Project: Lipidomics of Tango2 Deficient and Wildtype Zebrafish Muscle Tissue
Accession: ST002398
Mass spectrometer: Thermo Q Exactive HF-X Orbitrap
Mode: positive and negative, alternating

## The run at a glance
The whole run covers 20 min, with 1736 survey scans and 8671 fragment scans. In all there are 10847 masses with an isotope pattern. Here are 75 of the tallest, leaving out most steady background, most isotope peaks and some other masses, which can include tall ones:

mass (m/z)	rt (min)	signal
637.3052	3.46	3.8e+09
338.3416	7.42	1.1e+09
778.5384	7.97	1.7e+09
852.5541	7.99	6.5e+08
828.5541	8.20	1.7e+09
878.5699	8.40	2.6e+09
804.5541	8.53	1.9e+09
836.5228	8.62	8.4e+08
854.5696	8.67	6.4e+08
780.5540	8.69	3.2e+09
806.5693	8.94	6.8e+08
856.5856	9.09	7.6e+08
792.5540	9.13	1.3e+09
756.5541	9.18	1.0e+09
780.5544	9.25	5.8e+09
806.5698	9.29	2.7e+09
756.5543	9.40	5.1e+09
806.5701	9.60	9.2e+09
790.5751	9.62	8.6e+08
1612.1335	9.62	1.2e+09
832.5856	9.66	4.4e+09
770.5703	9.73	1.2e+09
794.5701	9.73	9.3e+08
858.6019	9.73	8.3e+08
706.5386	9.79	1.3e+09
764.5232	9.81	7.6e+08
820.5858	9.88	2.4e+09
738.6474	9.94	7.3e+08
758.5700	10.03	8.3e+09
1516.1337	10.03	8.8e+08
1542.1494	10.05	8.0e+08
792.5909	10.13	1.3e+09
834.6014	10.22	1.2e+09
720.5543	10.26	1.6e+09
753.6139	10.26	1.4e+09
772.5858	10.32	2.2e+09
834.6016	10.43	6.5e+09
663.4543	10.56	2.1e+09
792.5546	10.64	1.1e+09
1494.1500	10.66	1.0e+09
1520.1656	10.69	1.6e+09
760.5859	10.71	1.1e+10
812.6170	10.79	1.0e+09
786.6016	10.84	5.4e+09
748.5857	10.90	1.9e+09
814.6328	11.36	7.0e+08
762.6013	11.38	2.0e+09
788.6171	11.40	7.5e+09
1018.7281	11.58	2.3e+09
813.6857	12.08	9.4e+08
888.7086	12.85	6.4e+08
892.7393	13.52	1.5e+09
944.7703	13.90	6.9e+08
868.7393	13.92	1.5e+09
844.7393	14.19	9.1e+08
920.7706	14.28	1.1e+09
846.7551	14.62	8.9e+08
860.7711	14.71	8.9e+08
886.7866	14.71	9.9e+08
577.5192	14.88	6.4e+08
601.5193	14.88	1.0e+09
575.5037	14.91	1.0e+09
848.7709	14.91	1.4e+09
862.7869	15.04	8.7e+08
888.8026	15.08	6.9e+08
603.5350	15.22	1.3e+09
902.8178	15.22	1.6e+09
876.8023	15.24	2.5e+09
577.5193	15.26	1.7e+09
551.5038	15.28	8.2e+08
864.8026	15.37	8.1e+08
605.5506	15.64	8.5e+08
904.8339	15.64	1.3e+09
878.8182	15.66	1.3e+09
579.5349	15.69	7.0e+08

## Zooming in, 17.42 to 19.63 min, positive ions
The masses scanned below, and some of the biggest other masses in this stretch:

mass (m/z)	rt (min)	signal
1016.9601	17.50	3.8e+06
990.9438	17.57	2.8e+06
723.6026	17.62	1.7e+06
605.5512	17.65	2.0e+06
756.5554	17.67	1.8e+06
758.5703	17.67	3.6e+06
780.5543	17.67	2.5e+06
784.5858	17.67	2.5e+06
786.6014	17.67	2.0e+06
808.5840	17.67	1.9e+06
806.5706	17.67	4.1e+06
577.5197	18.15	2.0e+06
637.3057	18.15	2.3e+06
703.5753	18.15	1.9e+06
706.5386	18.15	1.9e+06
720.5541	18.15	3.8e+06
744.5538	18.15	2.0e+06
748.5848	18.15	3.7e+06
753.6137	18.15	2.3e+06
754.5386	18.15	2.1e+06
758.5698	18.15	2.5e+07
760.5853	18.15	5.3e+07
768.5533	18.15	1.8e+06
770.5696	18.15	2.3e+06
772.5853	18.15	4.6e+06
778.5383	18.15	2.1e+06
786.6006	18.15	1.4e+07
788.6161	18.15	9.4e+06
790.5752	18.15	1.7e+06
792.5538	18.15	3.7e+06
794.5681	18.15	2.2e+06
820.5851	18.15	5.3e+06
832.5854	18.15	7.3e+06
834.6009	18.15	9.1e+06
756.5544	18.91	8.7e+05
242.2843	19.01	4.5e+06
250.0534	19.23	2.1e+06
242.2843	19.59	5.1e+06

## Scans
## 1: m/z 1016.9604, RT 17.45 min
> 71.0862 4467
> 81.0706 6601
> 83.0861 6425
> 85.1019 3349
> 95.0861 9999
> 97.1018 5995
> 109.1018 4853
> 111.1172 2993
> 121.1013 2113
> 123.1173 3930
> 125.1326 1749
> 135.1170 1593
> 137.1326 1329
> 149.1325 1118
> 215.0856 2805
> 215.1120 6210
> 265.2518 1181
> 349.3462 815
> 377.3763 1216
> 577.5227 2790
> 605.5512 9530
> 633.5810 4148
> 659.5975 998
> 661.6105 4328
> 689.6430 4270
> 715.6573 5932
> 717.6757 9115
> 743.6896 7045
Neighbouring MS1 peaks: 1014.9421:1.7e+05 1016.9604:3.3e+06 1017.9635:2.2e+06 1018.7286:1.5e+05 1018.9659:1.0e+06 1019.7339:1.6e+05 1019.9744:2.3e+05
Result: [M+NH4]+ of TG 62:2, C65H122O6 (rule-based lipid annotation). Sum composition; the individual chains are not resolved.
Assigned peaks:
  71.0862: C5H11+
  81.0706: C6H9+
  83.0861: C6H11+
  85.1019: C6H13+
  95.0861: C7H11+
  97.1018: C7H13+
  109.1018: C8H13+
  111.1172: C8H15+
  121.1013: C9H13+
  123.1173: C9H15+
  125.1326: C9H17+
  135.1170: C10H15+
  137.1326: C10H17+
  149.1325: C11H17+
  577.5227: C37H69O4+
  605.5512: C39H73O4+
  659.5975: C43H79O4+
  717.6757: C47H89O4+

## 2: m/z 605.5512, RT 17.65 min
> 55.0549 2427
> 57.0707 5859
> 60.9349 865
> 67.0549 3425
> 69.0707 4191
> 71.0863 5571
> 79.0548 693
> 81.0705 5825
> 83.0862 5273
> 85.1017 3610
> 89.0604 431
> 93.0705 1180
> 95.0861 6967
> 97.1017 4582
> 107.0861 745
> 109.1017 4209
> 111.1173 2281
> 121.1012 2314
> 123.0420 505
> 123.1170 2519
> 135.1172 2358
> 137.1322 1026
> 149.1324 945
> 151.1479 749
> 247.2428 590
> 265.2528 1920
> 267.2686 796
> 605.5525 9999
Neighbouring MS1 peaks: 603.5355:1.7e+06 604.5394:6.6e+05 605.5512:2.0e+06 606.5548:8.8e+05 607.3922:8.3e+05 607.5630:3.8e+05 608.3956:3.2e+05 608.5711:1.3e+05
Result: C39H73O4+; most likely C39H74O5 as [M+H-H2O]+. No structure assigned. Class: Glycerolipids.
Assigned peaks:
  55.0549: C4H7+
  57.0707: C4H9+
  67.0549: C5H7+
  69.0707: C5H9+
  71.0863: C5H11+
  79.0548: C6H7+
  81.0705: C6H9+
  83.0862: C6H11+
  85.1017: C6H13+
  93.0705: C7H9+
  95.0861: C7H11+
  97.1017: C7H13+
  107.0861: C8H11+
  109.1017: C8H13+
  111.1173: C8H15+
  121.1012: C9H13+
  123.1170: C9H15+
  135.1172: C10H15+
  137.1322: C10H17+
  149.1324: C11H17+
  151.1479: C11H19+
  247.2428: C18H31+
  265.2528: C18H33O+
  267.2686: C18H35O+
  605.5525: precursor

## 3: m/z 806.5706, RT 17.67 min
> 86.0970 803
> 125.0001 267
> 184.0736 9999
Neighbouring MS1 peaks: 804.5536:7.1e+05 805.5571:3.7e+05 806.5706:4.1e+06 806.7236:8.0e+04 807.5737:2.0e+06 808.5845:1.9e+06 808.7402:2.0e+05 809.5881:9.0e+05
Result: PC 38:6, C46H80NO8P, [M+H]+; phosphatidylcholine by its class-specific fragments.
Assigned peaks:
  86.0970: C5H12N+
  184.0736: C5H15NO4P+

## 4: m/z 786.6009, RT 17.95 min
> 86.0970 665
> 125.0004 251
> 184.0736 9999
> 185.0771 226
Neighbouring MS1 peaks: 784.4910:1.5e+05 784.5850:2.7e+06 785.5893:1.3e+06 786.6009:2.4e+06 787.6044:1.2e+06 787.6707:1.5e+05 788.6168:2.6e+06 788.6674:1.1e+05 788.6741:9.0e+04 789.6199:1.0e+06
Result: [M+H]+ of PC 36:2, C44H84NO8P (rule-based lipid annotation).
Assigned peaks:
  86.0970: C5H12N+
  184.0736: C5H15NO4P+

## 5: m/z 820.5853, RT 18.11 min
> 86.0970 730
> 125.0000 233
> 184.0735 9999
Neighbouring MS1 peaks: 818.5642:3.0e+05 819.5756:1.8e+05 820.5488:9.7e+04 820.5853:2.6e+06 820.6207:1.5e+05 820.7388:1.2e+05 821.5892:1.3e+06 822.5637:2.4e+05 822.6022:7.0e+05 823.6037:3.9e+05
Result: C47H83NO8P+; most likely C47H82NO8P as [M+H]+. No structure assigned.
Assigned peaks:
  86.0970: C5H12N+
  184.0735: C5H15NO4P+

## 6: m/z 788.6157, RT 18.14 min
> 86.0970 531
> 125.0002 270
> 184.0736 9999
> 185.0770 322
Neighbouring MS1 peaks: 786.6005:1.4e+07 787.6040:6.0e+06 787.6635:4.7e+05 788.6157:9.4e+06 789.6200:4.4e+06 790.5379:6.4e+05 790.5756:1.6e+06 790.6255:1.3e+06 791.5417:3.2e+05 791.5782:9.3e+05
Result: [M+H]+ of PC 36:1, C44H86NO8P (rule-based lipid annotation). Only the total of carbons and double bonds is known.
Assigned peaks:
  86.0970: C5H12N+
  184.0736: C5H15NO4P+

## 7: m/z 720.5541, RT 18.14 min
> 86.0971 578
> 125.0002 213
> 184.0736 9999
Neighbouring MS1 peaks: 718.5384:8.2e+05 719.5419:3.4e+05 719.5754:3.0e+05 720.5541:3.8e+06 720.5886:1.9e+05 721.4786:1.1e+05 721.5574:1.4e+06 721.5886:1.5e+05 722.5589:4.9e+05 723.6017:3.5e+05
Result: Lipid: PC 31:0 (C39H78NO8P, [M+H]+). Only the total of carbons and double bonds is known.
Assigned peaks:
  86.0971: C5H12N+
  184.0736: C5H15NO4P+

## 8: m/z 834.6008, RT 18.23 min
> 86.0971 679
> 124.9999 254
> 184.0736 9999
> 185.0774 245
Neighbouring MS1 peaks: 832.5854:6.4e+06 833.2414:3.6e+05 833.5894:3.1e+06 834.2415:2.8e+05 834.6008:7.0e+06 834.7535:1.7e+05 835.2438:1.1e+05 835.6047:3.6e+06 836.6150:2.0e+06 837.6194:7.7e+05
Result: Level 3: PC 40:6 | C48H84NO8P | [M+H]+. Only the total of carbons and double bonds is known.
Assigned peaks:
  86.0971: C5H12N+
  184.0736: C5H15NO4P+

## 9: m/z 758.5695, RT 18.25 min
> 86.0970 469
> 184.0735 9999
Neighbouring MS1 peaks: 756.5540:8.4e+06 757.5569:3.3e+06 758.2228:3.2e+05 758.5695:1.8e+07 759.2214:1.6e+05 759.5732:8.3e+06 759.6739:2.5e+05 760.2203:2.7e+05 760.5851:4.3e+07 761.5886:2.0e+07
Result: Lipid PC 34:2 (C42H80NO8P, [M+H]+); chains and positions are not fixed.
Assigned peaks:
  86.0970: C5H12N+
  184.0735: C5H15NO4P+

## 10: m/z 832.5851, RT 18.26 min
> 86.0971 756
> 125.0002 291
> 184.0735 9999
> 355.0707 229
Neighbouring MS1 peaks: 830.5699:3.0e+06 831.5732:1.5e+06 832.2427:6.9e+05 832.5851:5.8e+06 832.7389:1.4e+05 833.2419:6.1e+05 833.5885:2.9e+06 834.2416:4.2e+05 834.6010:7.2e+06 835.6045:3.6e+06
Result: [M+H]+ of PC 40:7, C48H82NO8P (rule-based lipid annotation).
Assigned peaks:
  86.0971: C5H12N+
  184.0735: C5H15NO4P+

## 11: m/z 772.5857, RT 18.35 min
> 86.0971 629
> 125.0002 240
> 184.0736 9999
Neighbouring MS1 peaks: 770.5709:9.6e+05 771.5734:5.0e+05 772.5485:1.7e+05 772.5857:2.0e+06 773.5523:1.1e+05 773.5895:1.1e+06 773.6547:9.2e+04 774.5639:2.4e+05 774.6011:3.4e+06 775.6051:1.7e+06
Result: Ion formula C43H83NO8P+; adduct and structure open.
Assigned peaks:
  86.0971: C5H12N+
  184.0736: C5H15NO4P+

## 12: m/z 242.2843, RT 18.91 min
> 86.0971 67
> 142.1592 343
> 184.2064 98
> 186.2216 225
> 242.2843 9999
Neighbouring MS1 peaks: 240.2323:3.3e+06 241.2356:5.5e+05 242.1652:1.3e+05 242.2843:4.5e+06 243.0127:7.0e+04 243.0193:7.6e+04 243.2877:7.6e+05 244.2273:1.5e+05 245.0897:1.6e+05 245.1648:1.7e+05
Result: Tetrabutylammonium, CCCC[N+](CCCC)(CCCC)CCCC or a close isomer (C16H36N, [M]+). Class: Organonitrogen compounds.
Assigned peaks:
  86.0971: C5H12N+ (C11H24 lost)
  142.1592: C9H20N+ (C7H16 lost)
  184.2064: C12H26N+ (C4H10 lost)
  186.2216: C12H28N+ (C4H8 lost)
  242.2843: precursor
Structure candidates for C16H36N [M]+, most likely first:
  Tetrabutylammonium, CCCC[N+](CCCC)(CCCC)CCCC (49%)
  not listed (51%)

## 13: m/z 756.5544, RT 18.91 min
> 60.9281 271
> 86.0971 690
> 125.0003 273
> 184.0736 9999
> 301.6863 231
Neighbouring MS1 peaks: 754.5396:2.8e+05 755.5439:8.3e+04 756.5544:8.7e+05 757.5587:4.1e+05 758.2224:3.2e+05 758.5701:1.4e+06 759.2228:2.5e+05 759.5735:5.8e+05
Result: phosphatidylcholine; PC 34:3; C42H78NO8P; [M+H]+. Only the total of carbons and double bonds is known.
Assigned peaks:
  86.0971: C5H12N+
  184.0736: C5H15NO4P+

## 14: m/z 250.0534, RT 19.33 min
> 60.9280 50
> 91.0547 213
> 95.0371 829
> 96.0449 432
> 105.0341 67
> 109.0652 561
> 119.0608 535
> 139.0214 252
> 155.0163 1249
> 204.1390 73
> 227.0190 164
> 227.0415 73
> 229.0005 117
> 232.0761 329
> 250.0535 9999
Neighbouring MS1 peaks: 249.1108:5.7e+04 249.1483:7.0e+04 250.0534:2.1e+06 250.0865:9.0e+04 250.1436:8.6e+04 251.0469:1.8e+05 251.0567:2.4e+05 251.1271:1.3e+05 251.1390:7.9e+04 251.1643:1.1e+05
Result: Formula C12H11NO3S ([M+H]+), rings plus double bonds: 8. No structure assigned.
Assigned peaks:
  91.0547: C7H7+ (C5H5NO3S lost)
  95.0371: C5H5NO+•
  96.0449: C5H6NO+ (C7H6O2S lost)
  105.0341: C7H5O+ (C5H7NO2S lost)
  109.0652: C7H9O+ (C5H3NO2S lost)
  139.0214: C7H7OS+ (C5H5NO2 lost)
  155.0163: C7H7O2S+ (C5H5NO lost)
  250.0535: precursor

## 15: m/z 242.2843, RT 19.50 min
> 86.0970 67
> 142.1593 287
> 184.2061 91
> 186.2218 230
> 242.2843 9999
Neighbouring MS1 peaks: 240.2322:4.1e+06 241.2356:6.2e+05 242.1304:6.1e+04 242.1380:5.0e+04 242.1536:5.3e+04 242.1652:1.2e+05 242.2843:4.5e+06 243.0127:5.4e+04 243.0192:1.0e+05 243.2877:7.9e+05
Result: Tetrabutylammonium, CCCC[N+](CCCC)(CCCC)CCCC or a close isomer (C16H36N, [M]+). Class: Organonitrogen compounds.
Assigned peaks:
  86.0970: C5H12N+ (C11H24 lost)
  142.1593: C9H20N+ (C7H16 lost)
  184.2061: C12H26N+ (C4H10 lost)
  186.2218: C12H28N+ (C4H8 lost)
  242.2843: precursor
Structure candidates for C16H36N [M]+, most likely first:
  Tetrabutylammonium, CCCC[N+](CCCC)(CCCC)CCCC (49%)
  not listed (51%)

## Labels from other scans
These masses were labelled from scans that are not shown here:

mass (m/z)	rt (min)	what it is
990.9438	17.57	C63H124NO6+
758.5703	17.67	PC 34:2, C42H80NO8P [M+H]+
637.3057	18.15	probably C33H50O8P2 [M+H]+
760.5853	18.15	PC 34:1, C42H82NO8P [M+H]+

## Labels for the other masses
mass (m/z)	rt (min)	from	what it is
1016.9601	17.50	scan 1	TG 62:2, C65H122O6 [M+NH4]+
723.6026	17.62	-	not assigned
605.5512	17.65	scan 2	probably C39H74O5 [M+H-H2O]+
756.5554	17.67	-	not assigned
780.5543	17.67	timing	probably [M+Na]+ of the molecule that gives 758.5703 (PC 34:2)
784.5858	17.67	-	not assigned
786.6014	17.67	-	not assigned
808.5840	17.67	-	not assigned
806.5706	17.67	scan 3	PC 38:6, C46H80NO8P [M+H]+
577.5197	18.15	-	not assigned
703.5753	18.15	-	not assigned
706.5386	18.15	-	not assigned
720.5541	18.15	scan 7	PC 31:0, C39H78NO8P [M+H]+
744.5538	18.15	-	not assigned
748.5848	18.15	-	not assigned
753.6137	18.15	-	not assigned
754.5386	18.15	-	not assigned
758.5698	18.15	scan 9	PC 34:2, C42H80NO8P [M+H]+
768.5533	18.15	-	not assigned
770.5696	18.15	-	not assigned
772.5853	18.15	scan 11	C43H83NO8P+
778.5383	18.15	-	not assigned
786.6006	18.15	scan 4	PC 36:2, C44H84NO8P [M+H]+
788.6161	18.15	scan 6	PC 36:1, C44H86NO8P [M+H]+
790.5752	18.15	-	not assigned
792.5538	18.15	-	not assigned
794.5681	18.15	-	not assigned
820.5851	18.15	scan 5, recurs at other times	probably C47H82NO8P [M+H]+ (perhaps background, or a peak's tail)
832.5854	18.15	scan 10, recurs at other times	PC 40:7, C48H82NO8P [M+H]+ (perhaps background, or a peak's tail)
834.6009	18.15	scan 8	PC 40:6, C48H84NO8P [M+H]+
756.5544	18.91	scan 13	PC 34:3, C42H78NO8P [M+H]+
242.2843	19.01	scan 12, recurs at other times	Tetrabutylammonium or an isomer, C16H36N [M]+, usually a lab contaminant (perhaps background, or a peak's tail)
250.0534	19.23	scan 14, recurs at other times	probably C12H11NO3S [M+H]+ (perhaps background, or a peak's tail)
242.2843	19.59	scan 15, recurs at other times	Tetrabutylammonium or an isomer, C16H36N [M]+, usually a lab contaminant (perhaps background, or a peak's tail)

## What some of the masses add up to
- At 17.67 min, 2 masses probably come from one molecule, PC 34:2 (C42H80NO8P): 758.5703 [M+H]+ and 780.5543 [M+Na]+.